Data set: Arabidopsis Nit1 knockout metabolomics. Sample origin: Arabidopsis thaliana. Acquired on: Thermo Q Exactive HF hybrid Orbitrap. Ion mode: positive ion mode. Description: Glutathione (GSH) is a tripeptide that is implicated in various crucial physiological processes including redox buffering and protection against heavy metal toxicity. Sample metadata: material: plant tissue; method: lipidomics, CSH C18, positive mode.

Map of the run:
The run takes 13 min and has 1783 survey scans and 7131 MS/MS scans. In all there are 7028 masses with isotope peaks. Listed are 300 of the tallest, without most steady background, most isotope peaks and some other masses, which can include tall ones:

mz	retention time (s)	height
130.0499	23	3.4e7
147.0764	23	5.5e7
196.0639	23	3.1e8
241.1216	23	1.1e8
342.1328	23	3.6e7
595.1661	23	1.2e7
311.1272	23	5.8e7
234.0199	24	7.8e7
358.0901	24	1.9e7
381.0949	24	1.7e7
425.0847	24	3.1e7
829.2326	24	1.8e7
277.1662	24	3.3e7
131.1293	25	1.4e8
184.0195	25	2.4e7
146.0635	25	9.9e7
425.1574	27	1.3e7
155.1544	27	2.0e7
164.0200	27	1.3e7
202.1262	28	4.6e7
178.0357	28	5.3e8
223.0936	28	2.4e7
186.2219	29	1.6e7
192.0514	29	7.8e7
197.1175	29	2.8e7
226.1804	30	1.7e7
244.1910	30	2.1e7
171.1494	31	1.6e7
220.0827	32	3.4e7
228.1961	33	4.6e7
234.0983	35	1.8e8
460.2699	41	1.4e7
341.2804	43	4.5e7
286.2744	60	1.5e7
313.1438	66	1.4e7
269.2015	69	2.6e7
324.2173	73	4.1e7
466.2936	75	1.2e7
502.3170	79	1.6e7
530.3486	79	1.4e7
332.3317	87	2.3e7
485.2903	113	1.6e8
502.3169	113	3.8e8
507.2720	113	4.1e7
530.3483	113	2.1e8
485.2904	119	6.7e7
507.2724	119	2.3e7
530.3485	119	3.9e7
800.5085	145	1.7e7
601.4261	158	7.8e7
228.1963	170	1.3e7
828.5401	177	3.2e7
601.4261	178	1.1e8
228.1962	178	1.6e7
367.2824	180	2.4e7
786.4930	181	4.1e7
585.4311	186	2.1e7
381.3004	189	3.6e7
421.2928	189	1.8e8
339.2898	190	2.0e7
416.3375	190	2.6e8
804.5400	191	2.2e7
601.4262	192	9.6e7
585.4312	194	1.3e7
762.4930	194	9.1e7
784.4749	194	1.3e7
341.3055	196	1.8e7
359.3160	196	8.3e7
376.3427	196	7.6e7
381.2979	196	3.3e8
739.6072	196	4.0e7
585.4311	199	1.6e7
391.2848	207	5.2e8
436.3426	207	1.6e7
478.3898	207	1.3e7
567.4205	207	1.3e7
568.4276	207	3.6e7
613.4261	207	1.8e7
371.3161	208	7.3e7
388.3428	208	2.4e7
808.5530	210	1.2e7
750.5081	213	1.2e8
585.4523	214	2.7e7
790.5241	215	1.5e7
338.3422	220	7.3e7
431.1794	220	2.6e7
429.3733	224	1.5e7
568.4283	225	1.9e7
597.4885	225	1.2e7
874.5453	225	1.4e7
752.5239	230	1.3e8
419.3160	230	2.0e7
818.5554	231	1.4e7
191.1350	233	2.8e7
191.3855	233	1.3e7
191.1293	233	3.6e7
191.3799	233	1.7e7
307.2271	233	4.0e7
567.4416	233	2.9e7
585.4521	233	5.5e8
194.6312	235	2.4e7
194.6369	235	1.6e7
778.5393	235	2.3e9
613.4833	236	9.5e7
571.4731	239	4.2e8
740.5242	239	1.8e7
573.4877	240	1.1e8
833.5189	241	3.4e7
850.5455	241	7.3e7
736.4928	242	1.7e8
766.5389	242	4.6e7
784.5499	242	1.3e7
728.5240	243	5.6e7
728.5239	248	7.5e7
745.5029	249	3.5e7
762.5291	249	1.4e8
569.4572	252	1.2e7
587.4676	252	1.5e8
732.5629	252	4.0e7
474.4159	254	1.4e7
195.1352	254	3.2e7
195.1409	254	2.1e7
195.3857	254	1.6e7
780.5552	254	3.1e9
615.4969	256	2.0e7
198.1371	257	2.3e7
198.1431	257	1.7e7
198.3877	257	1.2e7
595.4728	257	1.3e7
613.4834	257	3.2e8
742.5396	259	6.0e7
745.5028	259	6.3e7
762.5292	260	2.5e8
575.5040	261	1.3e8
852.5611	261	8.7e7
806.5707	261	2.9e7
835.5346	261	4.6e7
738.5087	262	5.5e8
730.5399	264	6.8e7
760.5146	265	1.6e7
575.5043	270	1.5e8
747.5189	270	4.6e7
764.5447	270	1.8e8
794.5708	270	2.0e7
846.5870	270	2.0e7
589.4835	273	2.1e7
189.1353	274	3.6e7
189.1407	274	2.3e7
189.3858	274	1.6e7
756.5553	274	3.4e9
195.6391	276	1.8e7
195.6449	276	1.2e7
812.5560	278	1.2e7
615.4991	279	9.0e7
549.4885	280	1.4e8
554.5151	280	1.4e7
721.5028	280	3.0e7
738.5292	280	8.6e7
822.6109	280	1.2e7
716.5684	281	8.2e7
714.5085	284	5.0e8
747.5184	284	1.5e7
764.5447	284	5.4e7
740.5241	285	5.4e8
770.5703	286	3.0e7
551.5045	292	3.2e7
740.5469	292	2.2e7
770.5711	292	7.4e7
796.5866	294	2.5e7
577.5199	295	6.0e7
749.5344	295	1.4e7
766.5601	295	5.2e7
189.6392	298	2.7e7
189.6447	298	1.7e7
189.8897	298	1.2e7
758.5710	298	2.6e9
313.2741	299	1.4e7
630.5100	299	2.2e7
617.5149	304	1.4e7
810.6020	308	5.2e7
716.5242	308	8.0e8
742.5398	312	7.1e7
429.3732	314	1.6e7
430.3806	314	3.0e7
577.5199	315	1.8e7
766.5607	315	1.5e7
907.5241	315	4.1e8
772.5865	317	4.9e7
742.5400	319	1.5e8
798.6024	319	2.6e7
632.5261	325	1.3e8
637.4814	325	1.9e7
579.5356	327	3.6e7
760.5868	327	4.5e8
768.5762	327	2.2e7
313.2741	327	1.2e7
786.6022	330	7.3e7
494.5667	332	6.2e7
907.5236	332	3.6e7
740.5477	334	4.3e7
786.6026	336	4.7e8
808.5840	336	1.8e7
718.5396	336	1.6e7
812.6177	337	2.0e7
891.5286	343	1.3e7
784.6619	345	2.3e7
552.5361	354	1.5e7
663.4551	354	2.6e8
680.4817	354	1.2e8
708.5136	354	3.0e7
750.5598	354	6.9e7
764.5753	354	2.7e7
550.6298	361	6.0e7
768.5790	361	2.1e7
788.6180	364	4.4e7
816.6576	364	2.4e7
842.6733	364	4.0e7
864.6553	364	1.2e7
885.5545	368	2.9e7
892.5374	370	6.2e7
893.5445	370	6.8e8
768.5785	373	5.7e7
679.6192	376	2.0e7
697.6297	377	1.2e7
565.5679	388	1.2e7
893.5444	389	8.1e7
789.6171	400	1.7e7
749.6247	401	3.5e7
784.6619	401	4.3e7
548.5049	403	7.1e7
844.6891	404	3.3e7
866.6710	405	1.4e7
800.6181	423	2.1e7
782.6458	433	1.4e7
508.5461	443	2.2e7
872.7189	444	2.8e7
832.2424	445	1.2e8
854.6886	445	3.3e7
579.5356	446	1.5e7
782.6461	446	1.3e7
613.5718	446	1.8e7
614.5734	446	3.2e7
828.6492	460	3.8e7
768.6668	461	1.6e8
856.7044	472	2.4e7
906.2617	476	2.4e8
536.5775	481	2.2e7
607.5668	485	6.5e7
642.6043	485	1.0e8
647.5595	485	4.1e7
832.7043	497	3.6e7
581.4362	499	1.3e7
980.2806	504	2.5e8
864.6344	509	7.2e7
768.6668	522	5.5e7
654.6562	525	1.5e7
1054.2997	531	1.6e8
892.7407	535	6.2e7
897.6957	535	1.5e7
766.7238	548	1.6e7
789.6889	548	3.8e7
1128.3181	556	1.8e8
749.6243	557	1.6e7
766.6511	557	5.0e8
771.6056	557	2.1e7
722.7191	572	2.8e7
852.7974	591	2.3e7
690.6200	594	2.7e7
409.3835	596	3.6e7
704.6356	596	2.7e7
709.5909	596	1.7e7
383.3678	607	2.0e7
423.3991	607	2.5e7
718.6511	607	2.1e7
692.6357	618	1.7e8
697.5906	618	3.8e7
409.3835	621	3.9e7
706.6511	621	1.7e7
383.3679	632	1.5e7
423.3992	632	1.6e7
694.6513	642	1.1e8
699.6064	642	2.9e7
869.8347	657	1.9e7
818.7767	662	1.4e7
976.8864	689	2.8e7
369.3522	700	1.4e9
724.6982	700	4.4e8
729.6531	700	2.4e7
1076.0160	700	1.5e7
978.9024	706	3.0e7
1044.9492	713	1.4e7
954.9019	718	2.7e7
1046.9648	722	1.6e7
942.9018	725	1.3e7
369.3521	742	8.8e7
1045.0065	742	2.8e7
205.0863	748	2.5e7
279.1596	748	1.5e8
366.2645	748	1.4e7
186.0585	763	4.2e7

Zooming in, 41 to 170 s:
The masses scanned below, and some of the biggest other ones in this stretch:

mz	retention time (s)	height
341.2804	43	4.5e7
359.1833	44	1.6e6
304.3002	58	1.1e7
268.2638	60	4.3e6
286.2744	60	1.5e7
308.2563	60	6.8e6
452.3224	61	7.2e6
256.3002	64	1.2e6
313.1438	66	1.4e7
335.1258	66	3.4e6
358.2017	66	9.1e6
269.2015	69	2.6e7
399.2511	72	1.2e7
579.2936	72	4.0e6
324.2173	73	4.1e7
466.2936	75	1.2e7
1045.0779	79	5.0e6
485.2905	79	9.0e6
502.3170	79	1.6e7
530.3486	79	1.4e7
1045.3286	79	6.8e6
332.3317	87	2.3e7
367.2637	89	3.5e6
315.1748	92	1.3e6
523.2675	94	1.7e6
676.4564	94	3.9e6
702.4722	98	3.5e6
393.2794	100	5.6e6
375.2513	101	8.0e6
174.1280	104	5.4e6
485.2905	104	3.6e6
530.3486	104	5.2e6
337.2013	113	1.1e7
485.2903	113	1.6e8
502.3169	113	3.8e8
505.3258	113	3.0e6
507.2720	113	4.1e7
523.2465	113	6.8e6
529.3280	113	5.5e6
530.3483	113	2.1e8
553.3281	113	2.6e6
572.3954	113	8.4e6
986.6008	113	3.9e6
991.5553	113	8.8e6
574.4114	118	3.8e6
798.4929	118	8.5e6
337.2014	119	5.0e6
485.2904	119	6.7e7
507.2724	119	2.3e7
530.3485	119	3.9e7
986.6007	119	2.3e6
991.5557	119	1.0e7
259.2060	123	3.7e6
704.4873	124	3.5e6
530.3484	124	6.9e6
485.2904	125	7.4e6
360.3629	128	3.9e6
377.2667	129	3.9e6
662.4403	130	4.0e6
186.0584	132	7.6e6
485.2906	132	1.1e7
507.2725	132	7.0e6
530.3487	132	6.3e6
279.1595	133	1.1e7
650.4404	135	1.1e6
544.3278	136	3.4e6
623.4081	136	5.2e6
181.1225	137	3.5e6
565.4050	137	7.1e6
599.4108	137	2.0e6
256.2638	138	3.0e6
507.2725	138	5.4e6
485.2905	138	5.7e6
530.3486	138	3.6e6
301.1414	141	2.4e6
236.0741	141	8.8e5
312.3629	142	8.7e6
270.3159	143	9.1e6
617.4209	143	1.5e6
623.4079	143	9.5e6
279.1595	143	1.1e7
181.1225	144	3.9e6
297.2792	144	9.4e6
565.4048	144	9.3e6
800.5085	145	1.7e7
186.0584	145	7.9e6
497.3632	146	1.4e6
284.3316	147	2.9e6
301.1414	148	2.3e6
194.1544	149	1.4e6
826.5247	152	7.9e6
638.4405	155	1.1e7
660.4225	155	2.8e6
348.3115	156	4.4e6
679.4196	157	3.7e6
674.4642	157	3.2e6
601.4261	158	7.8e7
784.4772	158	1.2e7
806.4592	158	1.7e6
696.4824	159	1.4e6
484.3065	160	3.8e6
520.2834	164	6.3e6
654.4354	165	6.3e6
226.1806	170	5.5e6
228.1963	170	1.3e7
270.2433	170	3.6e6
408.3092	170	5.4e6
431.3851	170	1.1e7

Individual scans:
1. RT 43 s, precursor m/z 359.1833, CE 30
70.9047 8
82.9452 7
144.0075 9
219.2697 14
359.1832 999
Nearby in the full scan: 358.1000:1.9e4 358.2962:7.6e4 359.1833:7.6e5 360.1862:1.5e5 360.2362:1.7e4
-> Ion formula C19H28NaO5+; adduct and structure open. Another ion of the same compound would help confirm this.

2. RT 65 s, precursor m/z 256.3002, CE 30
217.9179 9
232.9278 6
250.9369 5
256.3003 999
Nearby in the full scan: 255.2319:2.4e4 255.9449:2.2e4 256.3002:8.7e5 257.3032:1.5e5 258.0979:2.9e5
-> Tentative composition C17H38N+.

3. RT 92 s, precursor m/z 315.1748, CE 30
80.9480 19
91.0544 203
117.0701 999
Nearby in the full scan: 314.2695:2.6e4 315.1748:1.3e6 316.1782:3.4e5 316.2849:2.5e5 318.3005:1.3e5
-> Tentative composition C23H23O+. A better scan would help confirm this.
Peak assignments:
- 117.0701: C9H9+
- 91.0544: C7H7+

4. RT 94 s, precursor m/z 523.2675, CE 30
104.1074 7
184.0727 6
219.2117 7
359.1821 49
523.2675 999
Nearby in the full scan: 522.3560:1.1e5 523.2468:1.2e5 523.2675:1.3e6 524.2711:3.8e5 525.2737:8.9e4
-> Tentative composition C29H40NaO7+. A better scan would help confirm this.

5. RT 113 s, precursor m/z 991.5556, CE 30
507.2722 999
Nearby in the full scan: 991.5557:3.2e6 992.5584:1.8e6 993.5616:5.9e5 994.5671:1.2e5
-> [2M+Na]+ of C29H40O6; best candidate, uncertain: CCCc1ccc(C2OC(C(O)CO)C3OC(c4ccc(CCC)cc4)OC(CCC)C3O2)cc1. Another ion of the same compound would help confirm this.
Peak assignments:
- 507.2722: C29H40NaO6+

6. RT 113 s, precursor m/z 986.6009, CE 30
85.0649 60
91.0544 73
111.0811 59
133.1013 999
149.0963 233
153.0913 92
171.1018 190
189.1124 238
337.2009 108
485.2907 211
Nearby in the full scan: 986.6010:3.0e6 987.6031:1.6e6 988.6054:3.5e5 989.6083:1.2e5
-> Comes out with scan 5, and together they fit one molecule, C29H40O6, as [2M+Na]+ there and [2M+NH4]+ here. Likely CCCc1ccc(C2OC(C(O)CO)C3OC(c4ccc(CCC)cc4)OC(CCC)C3O2)cc1 (C29H40O6, [2M+NH4]+). Another ion of the same compound would help confirm this.
Peak assignments:
- 485.2907: C29H41O6+
- 337.2009: C19H29O5+
- 189.1124: C9H17O4+
- 171.1018: C9H15O3+
- 153.0913: C9H13O2+
- 149.0963: C10H13O+
- 133.1013: C10H13+
- 111.0811: C7H11O+
- 91.0544: C7H7+ benzyl/tropylium
- 85.0649: C5H9O+

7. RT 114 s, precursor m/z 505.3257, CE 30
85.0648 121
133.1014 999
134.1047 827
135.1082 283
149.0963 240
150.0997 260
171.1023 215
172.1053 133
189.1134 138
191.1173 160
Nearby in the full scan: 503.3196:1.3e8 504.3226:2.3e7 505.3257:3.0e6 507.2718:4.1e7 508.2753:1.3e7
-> Low-mass fragments fit 171.1023 C9H15O3+, 149.0963 C10H13O+, 133.1014 C10H13+, 85.0648 C5H9O+. No formula scored well. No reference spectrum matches.

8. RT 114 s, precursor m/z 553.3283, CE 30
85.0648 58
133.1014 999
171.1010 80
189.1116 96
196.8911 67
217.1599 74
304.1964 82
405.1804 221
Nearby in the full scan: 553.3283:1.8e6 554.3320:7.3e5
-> Low-mass fragments fit 133.1014 C10H13+, 85.0648 C5H9O+. No formula scored well. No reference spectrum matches.

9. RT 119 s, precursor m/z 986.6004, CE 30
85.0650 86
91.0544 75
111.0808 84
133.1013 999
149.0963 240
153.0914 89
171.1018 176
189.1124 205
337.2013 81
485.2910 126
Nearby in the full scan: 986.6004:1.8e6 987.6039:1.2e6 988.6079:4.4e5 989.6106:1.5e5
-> Likely CCCc1ccc(C2OC(C(O)CO)C3OC(c4ccc(CCC)cc4)OC(CCC)C3O2)cc1 (C29H40O6, [2M+NH4]+). Another ion of the same compound would help confirm this.
Peak assignments:
- 485.2910: C29H41O6+
- 337.2013: C19H29O5+
- 189.1124: C9H17O4+
- 171.1018: C9H15O3+
- 153.0914: C9H13O2+
- 149.0963: C10H13O+
- 133.1013: C10H13+
- 111.0808: C7H11O+
- 91.0544: C7H7+ benzyl/tropylium
- 85.0650: C5H9O+

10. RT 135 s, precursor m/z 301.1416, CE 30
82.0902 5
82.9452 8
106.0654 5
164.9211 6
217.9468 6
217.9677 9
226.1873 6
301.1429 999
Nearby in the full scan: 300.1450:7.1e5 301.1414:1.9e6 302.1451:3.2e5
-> Ion formula C16H22NaO4+; adduct and structure open. Another ion of the same compound would help confirm this.

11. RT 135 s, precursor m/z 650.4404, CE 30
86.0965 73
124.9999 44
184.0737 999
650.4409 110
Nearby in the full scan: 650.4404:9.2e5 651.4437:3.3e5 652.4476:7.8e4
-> Tentatively the lipid PC 25:1;O (C33H65NO9P, [M]+).
Peak assignments:
- 650.4409: C33H65NO9P+ (precursor)
- 184.0737: C5H15NO4P+
- 124.9999: C2H6O4P+
- 86.0965: C5H12N+

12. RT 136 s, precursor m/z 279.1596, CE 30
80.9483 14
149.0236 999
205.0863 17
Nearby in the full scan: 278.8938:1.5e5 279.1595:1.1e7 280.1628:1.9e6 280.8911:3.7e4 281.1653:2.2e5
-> Tentatively Dibutyl phthalate, CCCCOC(=O)c1ccccc1C(=O)OCCCC or a related isomer (C16H22O4, [M+H]+). Class: Benzene and substituted derivatives.
Possible structures for C16H22O4 [M+H]+ (probability):
- Dibutyl phthalate, CCCCOC(=O)c1ccccc1C(=O)OCCCC: 47%
- Diisobutyl phthalate, CC(C)COC(=O)c1ccccc1C(=O)OCC(C)C: 6%
- Octyl hydrogen phthalate, CCCCCCCCOC(=O)c1ccccc1C(=O)O: 5%
- other: 42%
Peak assignments:
- 149.0236: C8H5O3+

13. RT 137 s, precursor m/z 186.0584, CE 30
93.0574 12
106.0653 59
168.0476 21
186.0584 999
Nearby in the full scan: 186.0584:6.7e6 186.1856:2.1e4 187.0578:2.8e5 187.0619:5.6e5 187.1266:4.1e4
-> Tentative composition C8H12NO2S+. This spectrum alone may not be enough to confirm it.
Peak assignments:
- 186.0584: C8H12NO2S+ (precursor)
- 168.0476: C8H10NOS+ (H2O lost)
- 106.0653: C7H8N+ (CH4O2S lost)
- 93.0574: C6H7N+•

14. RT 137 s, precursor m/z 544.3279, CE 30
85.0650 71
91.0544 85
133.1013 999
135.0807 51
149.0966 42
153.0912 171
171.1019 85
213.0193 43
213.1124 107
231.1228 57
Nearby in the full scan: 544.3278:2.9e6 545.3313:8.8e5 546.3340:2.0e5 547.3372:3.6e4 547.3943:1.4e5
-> Ion C31H46NO7+, likely [M+NH4]+ of C31H42O7; structure open.
Peak assignments:
- 231.1228: C11H19O5+
- 213.1124: C11H17O4+
- 171.1019: C9H15O3+
- 153.0912: C9H13O2+
- 149.0966: C10H13O+
- 135.0807: C9H11O+
- 133.1013: C10H13+
- 91.0544: C7H7+
- 85.0650: C5H9O+

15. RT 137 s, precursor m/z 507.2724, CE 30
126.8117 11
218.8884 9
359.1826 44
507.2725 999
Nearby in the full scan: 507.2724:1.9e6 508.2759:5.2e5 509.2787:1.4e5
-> Ion formula C29H40NaO6+; adduct and structure open. A better scan would help confirm this.
Possible structures for C29H40O6 [M+Na]+ (probability):
- CCCc1ccc(C2OC(C(O)CO)C3OC(c4ccc(CCC)cc4)OC(CCC)C3O2)cc1: 23%
- other: 77%
Peak assignments:
- 507.2725: C29H40NaO6+ (precursor)
- 359.1826: C19H28NaO5+

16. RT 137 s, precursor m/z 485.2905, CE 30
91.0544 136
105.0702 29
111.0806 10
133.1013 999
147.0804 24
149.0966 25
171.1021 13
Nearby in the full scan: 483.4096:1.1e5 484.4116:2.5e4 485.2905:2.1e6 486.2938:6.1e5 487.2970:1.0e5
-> Level 3: C29H40O6 | [M+H]+ | CCCc1ccc(C2OC(C(O)CO)C3OC(c4ccc(CCC)cc4)OC(CCC)C3O2)cc1 or isomer. Compound class: Benzenoids / Benzene and substituted derivatives.
Peak assignments:
- 149.0966: C10H13O+
- 147.0804: C10H11O+
- 133.1013: C10H13+
- 111.0806: C7H11O+
- 105.0702: C8H9+
- 91.0544: C7H7+

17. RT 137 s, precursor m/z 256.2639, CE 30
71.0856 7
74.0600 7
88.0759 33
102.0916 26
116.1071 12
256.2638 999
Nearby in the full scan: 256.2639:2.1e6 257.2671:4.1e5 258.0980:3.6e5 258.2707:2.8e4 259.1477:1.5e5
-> Tentative: Palmitamide (C16H33NO, [M+H]+), CCCCCCCCCCCCCCCC(N)=O, or a close isomer. In shorthand, FA 16:0 amide. Chain isomers are possible. Class: Fatty Acyls.
Peak assignments:
- 256.2638: C16H34NO+ (precursor)
- 116.1071: C6H14NO+
- 102.0916: C5H12NO+
- 88.0759: C4H10NO+
- 74.0600: C3H8NO+
- 71.0856: C5H11+

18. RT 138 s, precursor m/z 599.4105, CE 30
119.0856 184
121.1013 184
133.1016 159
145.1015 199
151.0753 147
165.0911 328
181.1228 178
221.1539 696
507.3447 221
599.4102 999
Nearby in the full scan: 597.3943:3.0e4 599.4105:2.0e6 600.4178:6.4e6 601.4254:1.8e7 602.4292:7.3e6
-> Low-mass fragments fit 145.1015 C11H13+, 133.1016 C10H13+, 121.1013 C9H13+, 119.0856 C9H11+. No formula scored well. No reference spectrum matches.

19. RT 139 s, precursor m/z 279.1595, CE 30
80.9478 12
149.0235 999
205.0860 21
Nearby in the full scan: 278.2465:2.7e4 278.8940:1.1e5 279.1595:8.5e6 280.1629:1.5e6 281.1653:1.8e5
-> Tentatively Dibutyl phthalate, CCCCOC(=O)c1ccccc1C(=O)OCCCC or a related isomer (C16H22O4, [M+H]+). Class: Benzene and substituted derivatives.
Possible structures for C16H22O4 [M+H]+ (probability):
- Dibutyl phthalate, CCCCOC(=O)c1ccccc1C(=O)OCCCC: 48%
- Diisobutyl phthalate, CC(C)COC(=O)c1ccccc1C(=O)OCC(C)C: 6%
- Octyl hydrogen phthalate, CCCCCCCCOC(=O)c1ccccc1C(=O)O: 5%
- other: 41%
Peak assignments:
- 149.0235: C8H5O3+

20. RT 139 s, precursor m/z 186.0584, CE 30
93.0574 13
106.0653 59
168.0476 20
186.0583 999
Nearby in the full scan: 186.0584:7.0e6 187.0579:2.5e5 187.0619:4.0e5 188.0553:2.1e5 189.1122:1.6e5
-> Tentative composition C8H12NO2S+. This spectrum alone may not be enough to confirm it.
Peak assignments:
- 186.0583: C8H12NO2S+ (precursor)
- 168.0476: C8H10NOS+ (H2O lost)
- 106.0653: C7H8N+ (CH4O2S lost)
- 93.0574: C6H7N+•

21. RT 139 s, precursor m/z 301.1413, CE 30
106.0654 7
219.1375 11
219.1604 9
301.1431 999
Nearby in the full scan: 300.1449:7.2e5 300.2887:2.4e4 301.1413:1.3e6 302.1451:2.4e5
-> Ion formula C16H22NaO4+; adduct and structure open. Another ion of the same compound would help confirm this.

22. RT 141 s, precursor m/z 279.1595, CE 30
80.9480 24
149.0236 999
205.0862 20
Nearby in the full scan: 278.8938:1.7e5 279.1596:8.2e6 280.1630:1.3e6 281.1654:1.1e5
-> Tentatively Dibutyl phthalate, CCCCOC(=O)c1ccccc1C(=O)OCCCC or a related isomer (C16H22O4, [M+H]+). Class: Benzene and substituted derivatives.
Possible structures for C16H22O4 [M+H]+ (probability):
- Dibutyl phthalate, CCCCOC(=O)c1ccccc1C(=O)OCCCC: 47%
- Diisobutyl phthalate, CC(C)COC(=O)c1ccccc1C(=O)OCC(C)C: 5%
- Octyl hydrogen phthalate, CCCCCCCCOC(=O)c1ccccc1C(=O)O: 4%
- other: 44%
Peak assignments:
- 149.0236: C8H5O3+

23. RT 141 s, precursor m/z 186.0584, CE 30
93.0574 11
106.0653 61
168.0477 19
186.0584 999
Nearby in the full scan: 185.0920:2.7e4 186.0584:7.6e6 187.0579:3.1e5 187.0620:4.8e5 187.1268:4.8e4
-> Tentative composition C8H12NO2S+. This spectrum alone may not be enough to confirm it.
Peak assignments:
- 186.0584: C8H12NO2S+ (precursor)
- 168.0477: C8H10NOS+ (H2O lost)
- 106.0653: C7H8N+ (CH4O2S lost)
- 93.0574: C6H7N+•

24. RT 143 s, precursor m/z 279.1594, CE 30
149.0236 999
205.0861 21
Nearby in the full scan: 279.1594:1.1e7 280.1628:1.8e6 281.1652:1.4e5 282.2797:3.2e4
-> Tentatively Dibutyl phthalate, CCCCOC(=O)c1ccccc1C(=O)OCCCC or a related isomer (C16H22O4, [M+H]+). Class: Benzene and substituted derivatives.
Possible structures for C16H22O4 [M+H]+ (probability):
- Dibutyl phthalate, CCCCOC(=O)c1ccccc1C(=O)OCCCC: 48%
- Diisobutyl phthalate, CC(C)COC(=O)c1ccccc1C(=O)OCC(C)C: 7%
- Octyl hydrogen phthalate, CCCCCCCCOC(=O)c1ccccc1C(=O)O: 5%
- other: 40%
Peak assignments:
- 149.0236: C8H5O3+

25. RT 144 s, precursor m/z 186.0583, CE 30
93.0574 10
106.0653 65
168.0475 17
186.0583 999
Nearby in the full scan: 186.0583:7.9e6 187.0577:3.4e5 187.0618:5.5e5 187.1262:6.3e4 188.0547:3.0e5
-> Tentative composition C8H12NO2S+. This spectrum alone may not be enough to confirm it.
Peak assignments:
- 186.0583: C8H12NO2S+ (precursor)
- 168.0475: C8H10NOS+ (H2O lost)
- 106.0653: C7H8N+ (CH4O2S lost)
- 93.0574: C6H7N+•

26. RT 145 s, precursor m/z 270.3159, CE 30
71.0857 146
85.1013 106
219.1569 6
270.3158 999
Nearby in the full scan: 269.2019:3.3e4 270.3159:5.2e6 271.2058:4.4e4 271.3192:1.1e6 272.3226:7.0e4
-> Ion formula C18H40N+; adduct and structure open. Class: Organonitrogen compounds.
Peak assignments:
- 270.3158: C18H40N+ (precursor)
- 85.1013: C6H13+
- 71.0857: C5H11+

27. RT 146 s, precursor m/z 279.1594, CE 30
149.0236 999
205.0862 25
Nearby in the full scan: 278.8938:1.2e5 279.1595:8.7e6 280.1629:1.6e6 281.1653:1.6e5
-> Tentatively Dibutyl phthalate, CCCCOC(=O)c1ccccc1C(=O)OCCCC or a related isomer (C16H22O4, [M+H]+). Class: Benzene and substituted derivatives.
Possible structures for C16H22O4 [M+H]+ (probability):
- Dibutyl phthalate, CCCCOC(=O)c1ccccc1C(=O)OCCCC: 48%
- Diisobutyl phthalate, CC(C)COC(=O)c1ccccc1C(=O)OCC(C)C: 7%
- Octyl hydrogen phthalate, CCCCCCCCOC(=O)c1ccccc1C(=O)O: 5%
- other: 40%
Peak assignments:
- 149.0236: C8H5O3+

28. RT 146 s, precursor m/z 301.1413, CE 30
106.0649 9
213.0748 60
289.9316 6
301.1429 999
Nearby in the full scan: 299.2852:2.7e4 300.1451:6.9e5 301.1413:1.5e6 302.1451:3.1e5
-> Ion formula C16H22NaO4+; adduct and structure open. Another ion of the same compound would help confirm this.

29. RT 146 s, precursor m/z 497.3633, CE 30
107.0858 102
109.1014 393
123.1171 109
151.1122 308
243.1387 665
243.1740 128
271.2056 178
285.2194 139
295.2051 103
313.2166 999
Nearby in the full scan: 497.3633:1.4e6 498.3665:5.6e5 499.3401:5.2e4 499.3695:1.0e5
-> Ion formula C32H49O4+; adduct and structure open.
Peak assignments:
- 313.2166: C21H29O2+
- 271.2056: C19H27O+
- 243.1740: C17H23O+
- 243.1387: C16H19O2+
- 151.1122: C10H15O+
- 123.1171: C9H15+
- 109.1014: C8H13+
- 107.0858: C8H11+

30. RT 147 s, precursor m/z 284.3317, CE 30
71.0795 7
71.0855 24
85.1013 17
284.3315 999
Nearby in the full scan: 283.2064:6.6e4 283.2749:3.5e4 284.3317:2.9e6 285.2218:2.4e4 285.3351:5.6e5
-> Ion formula C19H42N+; adduct and structure open. Class: Organonitrogen compounds.
Peak assignments:
- 284.3315: C19H42N+ (precursor)
- 85.1013: C6H13+
- 71.0855: C5H11+

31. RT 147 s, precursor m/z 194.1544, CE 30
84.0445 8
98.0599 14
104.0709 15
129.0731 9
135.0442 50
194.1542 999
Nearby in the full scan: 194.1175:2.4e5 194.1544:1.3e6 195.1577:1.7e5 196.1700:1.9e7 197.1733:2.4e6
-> Tentative composition C12H20NO+. This spectrum alone may not be enough to confirm it.

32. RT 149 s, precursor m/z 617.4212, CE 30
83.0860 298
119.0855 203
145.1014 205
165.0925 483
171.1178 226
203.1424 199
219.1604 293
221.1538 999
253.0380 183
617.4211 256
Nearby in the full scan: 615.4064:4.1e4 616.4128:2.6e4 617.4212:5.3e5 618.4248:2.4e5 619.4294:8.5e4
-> Tentative composition C40H57O5+. A better scan would help confirm this.
Peak assignments:
- 617.4211: C40H57O5+ (precursor)
- 221.1538: C14H21O2+
- 219.1604: C11H23O4+
- 203.1424: C14H19O+
- 171.1178: C13H15+
- 145.1014: C11H13+
- 119.0855: C9H11+
- 83.0860: C6H11+

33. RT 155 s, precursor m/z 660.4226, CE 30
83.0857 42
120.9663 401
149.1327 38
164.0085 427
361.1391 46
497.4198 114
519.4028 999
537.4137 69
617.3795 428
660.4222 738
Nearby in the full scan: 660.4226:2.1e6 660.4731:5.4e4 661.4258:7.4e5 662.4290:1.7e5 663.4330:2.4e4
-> Tentatively the lipid PE 27:0;O (C32H64NO9P, [M+Na]+).
Peak assignments:
- 660.4222: C32H64NNaO9P+ (precursor)
- 617.3795: C30H59NaO9P+ (C2H5N lost)
- 537.4137: C30H58NaO6+
- 519.4028: C30H56NaO5+
- 361.1391: C14H27NaO7P+
- 164.0085: C2H8NNaO4P+
- 83.0857: C6H11+

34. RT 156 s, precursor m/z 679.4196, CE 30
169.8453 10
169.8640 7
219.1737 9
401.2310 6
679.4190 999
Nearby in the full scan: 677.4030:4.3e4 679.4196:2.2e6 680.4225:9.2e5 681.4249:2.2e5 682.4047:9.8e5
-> Ion C39H60NaO8+, likely [M+Na]+ of C39H60O8; structure open.

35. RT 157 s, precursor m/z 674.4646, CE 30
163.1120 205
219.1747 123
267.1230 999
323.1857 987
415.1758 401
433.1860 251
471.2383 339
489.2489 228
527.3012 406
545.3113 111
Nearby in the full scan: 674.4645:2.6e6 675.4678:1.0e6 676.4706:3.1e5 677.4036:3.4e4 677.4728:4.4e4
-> Comes out with scan 34, and together they fit one molecule, C39H60O8, as [M+Na]+ there and [M+NH4]+ here. Likely CC(C)(C)c1cc(CCC(=O)OCC(CO)(CO)COC(=O)CCc2cc(C(C)(C)C)c(O)c(C(C)(C)C)c2)cc(C(C)(C)C)c1O (C39H60O8, [M+NH4]+). Class: Benzene and substituted derivatives.
Possible structures for C39H60O8 [M+NH4]+ (probability):
- CC(C)(C)c1cc(CCC(=O)OCC(CO)(CO)COC(=O)CCc2cc(C(C)(C)C)c(O)c(C(C)(C)C)c2)cc(C(C)(C)C)c1O: 77%
- other: 23%
Peak assignments:
- 545.3113: C31H45O8+
- 489.2489: C27H37O8+
- 433.1860: C23H29O8+
- 323.1857: C18H27O5+
- 267.1230: C14H19O5+
- 219.1747: C15H23O+ (*Cc1cc(C(C)(C)C)c(O)c(C(C)(C)C)c1)
- 163.1120: C11H15O+

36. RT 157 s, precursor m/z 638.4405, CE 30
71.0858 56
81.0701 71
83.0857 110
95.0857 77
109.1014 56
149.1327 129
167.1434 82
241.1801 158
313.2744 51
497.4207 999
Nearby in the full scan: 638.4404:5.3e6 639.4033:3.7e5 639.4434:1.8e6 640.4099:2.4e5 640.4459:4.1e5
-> Elutes with scan 33, and the two masses fit one molecule, C32H64NO9P, as [M+Na]+ there and [M+H]+ here. The ion is then C32H65NO9P+.
Peak assignments:
- 497.4207: C30H57O5+
- 313.2744: C19H37O3+
- 241.1801: C14H25O3+
- 167.1434: C11H19O+
- 149.1327: C11H17+
- 109.1014: C8H13+
- 95.0857: C7H11+
- 83.0857: C6H11+
- 81.0701: C6H9+
- 71.0858: C5H11+

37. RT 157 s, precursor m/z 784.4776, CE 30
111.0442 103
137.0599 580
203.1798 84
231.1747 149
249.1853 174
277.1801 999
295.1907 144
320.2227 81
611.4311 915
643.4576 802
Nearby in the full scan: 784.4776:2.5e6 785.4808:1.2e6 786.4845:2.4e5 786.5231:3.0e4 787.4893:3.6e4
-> Ion formula C41H71NO11P+; adduct and structure open. Class: Glycerophospholipids. Another ion of the same compound would help confirm this.
Peak assignments:
- 643.4576: C39H63O7+
- 611.4311: C38H59O6+
- 320.2227: C19H30NO3+
- 295.1907: C17H27O4+
- 277.1801: C17H25O3+
- 249.1853: C16H25O2+
- 231.1747: C16H23O+
- 203.1798: C15H23+
- 137.0599: C8H9O2+
- 111.0442: C6H7O2+

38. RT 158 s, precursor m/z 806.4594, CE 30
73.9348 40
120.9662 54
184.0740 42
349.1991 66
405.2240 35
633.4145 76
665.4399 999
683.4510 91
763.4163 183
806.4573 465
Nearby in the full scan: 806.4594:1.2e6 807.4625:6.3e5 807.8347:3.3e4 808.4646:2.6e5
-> Ion C41H70NNaO11P+, likely [M+Na]+ of C41H70NO11P; structure open. Class: Glycerophospholipids.
Possible structures for C41H70NO11P [M+Na]+ (probability):
- CCCCCC=CCC=CCC=CCCCCC(=O)OC(COC(=O)CC=CCC1C(O)CC(O)C1C=CC(O)CCCCC)COP(=O)(O)OCCN: 12%
- CCC=CCC=CCC=CCCCCCCCC(=O)OCC(COP(=O)(O)OCCN)OC(=O)CC=CCC1C(O)CC(O)C1C=CC(O)CCCCC: 7%
- other: 81%
Peak assignments:
- 806.4573: C41H70NNaO11P+ (precursor)
- 763.4163: C39H65NaO11P+ (C2H5N lost)
- 349.1991: C18H30NaO5+

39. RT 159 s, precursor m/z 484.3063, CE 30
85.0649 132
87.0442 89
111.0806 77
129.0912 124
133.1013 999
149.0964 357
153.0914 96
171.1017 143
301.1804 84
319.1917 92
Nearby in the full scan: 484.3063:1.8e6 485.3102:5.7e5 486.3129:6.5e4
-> Ion formula C29H42NO5+; adduct and structure open.
Peak assignments:
- 319.1917: C19H27O4+
- 301.1804: C19H25O3+
- 171.1017: C9H15O3+
- 153.0914: C9H13O2+
- 149.0964: C10H13O+
- 133.1013: C10H13+
- 129.0912: C7H13O2+
- 111.0806: C7H11O+
- 87.0442: C4H7O2+
- 85.0649: C5H9O+

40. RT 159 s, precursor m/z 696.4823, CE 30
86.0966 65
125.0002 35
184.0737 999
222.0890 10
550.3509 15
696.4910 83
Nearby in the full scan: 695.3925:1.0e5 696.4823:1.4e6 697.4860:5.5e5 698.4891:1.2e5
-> Tentatively the lipid PC 27:0;O2 (C35H70NO10P, [M+H]+).
Peak assignments:
- 184.0737: C5H15NO4P+
- 86.0966: C5H12N+

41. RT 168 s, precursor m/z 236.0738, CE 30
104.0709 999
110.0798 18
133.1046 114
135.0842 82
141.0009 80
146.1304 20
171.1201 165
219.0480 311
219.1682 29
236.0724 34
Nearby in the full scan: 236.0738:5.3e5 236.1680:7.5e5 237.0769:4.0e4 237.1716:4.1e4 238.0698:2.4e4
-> Tentative composition C12H14NO2S+. Another ion of the same compound would help confirm this. The spectrum may be mixed.
Peak assignments:
- 236.0724: C12H14NO2S+ (precursor)
- 219.0480: C12H11O2S+ (NH3 lost)
- 141.0009: C6H5O2S+ (C6H9N lost)

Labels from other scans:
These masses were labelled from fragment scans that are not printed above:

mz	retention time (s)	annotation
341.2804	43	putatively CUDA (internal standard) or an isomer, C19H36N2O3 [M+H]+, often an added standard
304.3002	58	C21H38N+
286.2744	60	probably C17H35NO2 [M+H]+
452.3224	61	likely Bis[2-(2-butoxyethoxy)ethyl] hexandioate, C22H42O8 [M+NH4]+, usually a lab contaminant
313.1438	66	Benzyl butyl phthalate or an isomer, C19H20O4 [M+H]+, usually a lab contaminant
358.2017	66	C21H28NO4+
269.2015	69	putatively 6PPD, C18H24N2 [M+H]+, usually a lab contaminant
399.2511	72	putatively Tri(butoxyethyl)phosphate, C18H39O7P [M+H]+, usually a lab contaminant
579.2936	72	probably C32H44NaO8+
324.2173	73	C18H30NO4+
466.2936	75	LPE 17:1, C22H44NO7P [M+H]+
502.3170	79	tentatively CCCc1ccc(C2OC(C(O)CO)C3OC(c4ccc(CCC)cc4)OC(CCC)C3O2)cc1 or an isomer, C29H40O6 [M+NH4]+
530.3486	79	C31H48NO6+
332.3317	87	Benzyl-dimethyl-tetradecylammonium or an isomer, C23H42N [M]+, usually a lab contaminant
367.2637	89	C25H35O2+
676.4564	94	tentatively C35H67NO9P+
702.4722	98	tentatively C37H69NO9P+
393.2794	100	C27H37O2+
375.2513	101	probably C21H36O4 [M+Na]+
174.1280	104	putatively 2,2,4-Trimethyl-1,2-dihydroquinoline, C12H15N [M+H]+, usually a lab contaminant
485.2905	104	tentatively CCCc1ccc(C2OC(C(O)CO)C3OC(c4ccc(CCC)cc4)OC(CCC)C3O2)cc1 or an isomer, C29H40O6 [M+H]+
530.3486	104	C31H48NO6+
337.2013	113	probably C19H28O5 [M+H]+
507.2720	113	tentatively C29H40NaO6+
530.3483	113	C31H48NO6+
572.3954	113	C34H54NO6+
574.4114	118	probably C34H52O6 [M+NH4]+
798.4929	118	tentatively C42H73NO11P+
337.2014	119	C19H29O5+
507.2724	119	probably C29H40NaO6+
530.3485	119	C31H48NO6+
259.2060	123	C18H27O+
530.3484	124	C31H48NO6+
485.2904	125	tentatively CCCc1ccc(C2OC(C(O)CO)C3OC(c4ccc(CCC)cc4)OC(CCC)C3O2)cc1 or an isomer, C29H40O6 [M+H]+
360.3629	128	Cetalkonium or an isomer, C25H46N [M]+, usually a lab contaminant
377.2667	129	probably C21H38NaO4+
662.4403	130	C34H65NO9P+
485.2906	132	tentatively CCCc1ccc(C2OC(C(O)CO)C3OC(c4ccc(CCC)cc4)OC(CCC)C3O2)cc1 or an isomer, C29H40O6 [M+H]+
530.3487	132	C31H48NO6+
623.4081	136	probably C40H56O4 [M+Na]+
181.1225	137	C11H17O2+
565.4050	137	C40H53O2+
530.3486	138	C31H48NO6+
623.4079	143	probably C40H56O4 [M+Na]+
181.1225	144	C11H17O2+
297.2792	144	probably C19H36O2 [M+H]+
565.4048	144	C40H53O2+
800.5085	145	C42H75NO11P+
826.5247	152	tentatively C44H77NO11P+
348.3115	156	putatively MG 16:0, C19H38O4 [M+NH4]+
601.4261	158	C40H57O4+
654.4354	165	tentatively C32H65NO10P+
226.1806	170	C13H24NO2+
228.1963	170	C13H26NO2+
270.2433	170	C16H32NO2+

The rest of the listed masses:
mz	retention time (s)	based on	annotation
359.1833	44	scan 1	probably C19H28NaO5+
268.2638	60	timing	probably [M+H-H2O]+ of the molecule that gives 286.2744 (C17H35NO2)
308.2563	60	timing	probably [M+Na]+ of the molecule that gives 286.2744 (C17H35NO2)
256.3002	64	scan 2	tentatively C17H38N+
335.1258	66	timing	probably [M+Na]+ of the molecule that gives 313.1438 (Benzyl butyl phthalate or an isomer), usually a lab contaminant
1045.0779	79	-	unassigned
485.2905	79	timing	probably [M+H]+ of the molecule that gives 502.3170 (C29H40O6)
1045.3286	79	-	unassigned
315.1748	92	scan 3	tentatively C23H23O+
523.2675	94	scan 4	tentatively C29H40NaO7+
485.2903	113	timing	probably [M+H]+ of the molecule that gives 986.6008 (C29H40O6)
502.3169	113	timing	probably [M+NH4]+ of the molecule that gives 986.6008 (C29H40O6)
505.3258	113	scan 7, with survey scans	probably an isotope peak of 502.3169
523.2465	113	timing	probably [M+K]+ of the molecule that gives 507.2720 (tentatively C29H40O6)
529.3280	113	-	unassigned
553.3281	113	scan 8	unassigned
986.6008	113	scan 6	likely CCCc1ccc(C2OC(C(O)CO)C3OC(c4ccc(CCC)cc4)OC(CCC)C3O2)cc1, C29H40O6 [2M+NH4]+
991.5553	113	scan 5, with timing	probably [2M+Na]+ of the molecule that gives 986.6008 (C29H40O6)
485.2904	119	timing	probably [M+H]+ of the molecule that gives 986.6007 (C29H40O6)
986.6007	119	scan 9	likely CCCc1ccc(C2OC(C(O)CO)C3OC(c4ccc(CCC)cc4)OC(CCC)C3O2)cc1, C29H40O6 [2M+NH4]+
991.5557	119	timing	probably [2M+Na]+ of the molecule that gives 986.6007 (C29H40O6)
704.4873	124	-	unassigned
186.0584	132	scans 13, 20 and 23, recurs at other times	tentatively C8H12NO2S+ (perhaps background, or a peak's tail)
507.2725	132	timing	probably [M+Na]+ of the molecule that gives 485.2906 (C29H40O6)
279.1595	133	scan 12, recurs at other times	tentatively Dibutyl phthalate or an isomer, C16H22O4 [M+H]+, usually a lab contaminant (perhaps background, or a peak's tail)
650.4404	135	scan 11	tentatively PC 25:1;O, C33H65NO9P [M]+
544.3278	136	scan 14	probably C31H42O7 [M+NH4]+
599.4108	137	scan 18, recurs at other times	unassigned (perhaps background, or a peak's tail)
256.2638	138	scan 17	tentatively Palmitamide or an isomer, C16H33NO [M+H]+, usually a lab contaminant
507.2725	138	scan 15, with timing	probably [M+Na]+ of the molecule that gives 485.2905 (C29H40O6)
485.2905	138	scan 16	tentatively CCCc1ccc(C2OC(C(O)CO)C3OC(c4ccc(CCC)cc4)OC(CCC)C3O2)cc1 or an isomer, C29H40O6 [M+H]+
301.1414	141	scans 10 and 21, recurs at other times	probably C16H22NaO4+ (perhaps background, or a peak's tail)
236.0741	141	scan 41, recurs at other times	tentatively C12H14NO2S+ (the spectrum may be mixed) (perhaps background, or a peak's tail)
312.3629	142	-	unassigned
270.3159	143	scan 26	C18H40N+
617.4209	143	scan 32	tentatively C40H57O5+
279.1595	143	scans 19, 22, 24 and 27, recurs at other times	tentatively Dibutyl phthalate or an isomer, C16H22O4 [M+H]+, usually a lab contaminant (perhaps background, or a peak's tail)
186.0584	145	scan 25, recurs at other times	tentatively C8H12NO2S+ (perhaps background, or a peak's tail)
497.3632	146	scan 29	C32H49O4+
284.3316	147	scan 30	C19H42N+
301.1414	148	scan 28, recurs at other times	probably C16H22NaO4+ (perhaps background, or a peak's tail)
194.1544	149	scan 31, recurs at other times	tentatively C12H20NO+ (perhaps background, or a peak's tail)
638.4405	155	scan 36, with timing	probably [M+H]+ of the molecule that gives 660.4225 (tentatively PE 27:0;O)
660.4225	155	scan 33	tentatively PE 27:0;O, C32H64NO9P [M+Na]+
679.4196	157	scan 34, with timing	probably [M+Na]+ of the molecule that gives 674.4642 (C39H60O8), usually a lab contaminant
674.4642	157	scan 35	likely CC(C)(C)c1cc(CCC(=O)OCC(CO)(CO)COC(=O)CCc2cc(C(C)(C)C)c(O)c(C(C)(C)C)c2)cc(C(C)(C)C)c1O, C39H60O8 [M+NH4]+, usually a lab contaminant
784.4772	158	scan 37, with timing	probably [M+H]+ of the molecule that gives 806.4592 (C41H70NO11P)
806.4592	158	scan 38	probably C41H70NO11P [M+Na]+
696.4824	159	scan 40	tentatively PC 27:0;O2, C35H70NO10P [M+H]+
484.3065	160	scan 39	C29H42NO5+
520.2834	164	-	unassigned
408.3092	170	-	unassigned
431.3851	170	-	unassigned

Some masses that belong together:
- At 60 s, 3 masses probably come from one molecule, C17H35NO2: 286.2744 [M+H]+, 308.2563 [M+Na]+ and 268.2638 [M+H-H2O]+.
- At 66 s, 2 masses probably come from one molecule, Benzyl butyl phthalate or an isomer (C19H20O4), usually a lab contaminant: 313.1438 [M+H]+ and 335.1258 [M+Na]+.
- At 79 s, 2 masses probably come from one molecule, tentatively CCCc1ccc(C2OC(C(O)CO)C3OC(c4ccc(CCC)cc4)OC(CCC)C3O2)cc1 or an isomer (C29H40O6): 502.3170 [M+NH4]+ and 485.2905 [M+H]+.
- At 113 s, 4 masses probably come from one molecule, likely CCCc1ccc(C2OC(C(O)CO)C3OC(c4ccc(CCC)cc4)OC(CCC)C3O2)cc1 (C29H40O6): 986.6008 [2M+NH4]+, 485.2903 [M+H]+, 502.3169 [M+NH4]+ and 991.5553 [2M+Na]+.
- At 113 s, 2 masses probably come from one molecule, C29H40O6: 507.2720 [M+Na]+ and 523.2465 [M+K]+.
- At 119 s, 3 masses probably come from one molecule, likely CCCc1ccc(C2OC(C(O)CO)C3OC(c4ccc(CCC)cc4)OC(CCC)C3O2)cc1 (C29H40O6): 986.6007 [2M+NH4]+, 485.2904 [M+H]+ and 991.5557 [2M+Na]+.
- At 132 s, 2 masses probably come from one molecule, tentatively CCCc1ccc(C2OC(C(O)CO)C3OC(c4ccc(CCC)cc4)OC(CCC)C3O2)cc1 or an isomer (C29H40O6): 485.2906 [M+H]+ and 507.2725 [M+Na]+.
- At 138 s, 2 masses probably come from one molecule, tentatively CCCc1ccc(C2OC(C(O)CO)C3OC(c4ccc(CCC)cc4)OC(CCC)C3O2)cc1 or an isomer (C29H40O6): 485.2905 [M+H]+ and 507.2725 [M+Na]+.
- At 155 s, 2 masses probably come from one molecule, tentatively PE 27:0;O (C32H64NO9P): 660.4225 [M+Na]+ and 638.4405 [M+H]+.
- At 157 s, 2 masses probably come from one molecule, likely CC(C)(C)c1cc(CCC(=O)OCC(CO)(CO)COC(=O)CCc2cc(C(C)(C)C)c(O)c(C(C)(C)C)c2)cc(C(C)(C)C)c1O (C39H60O8), usually a lab contaminant: 674.4642 [M+NH4]+ and 679.4196 [M+Na]+.
- At 158 s, 2 masses probably come from one molecule, C41H70NO11P: 806.4592 [M+Na]+ and 784.4772 [M+H]+.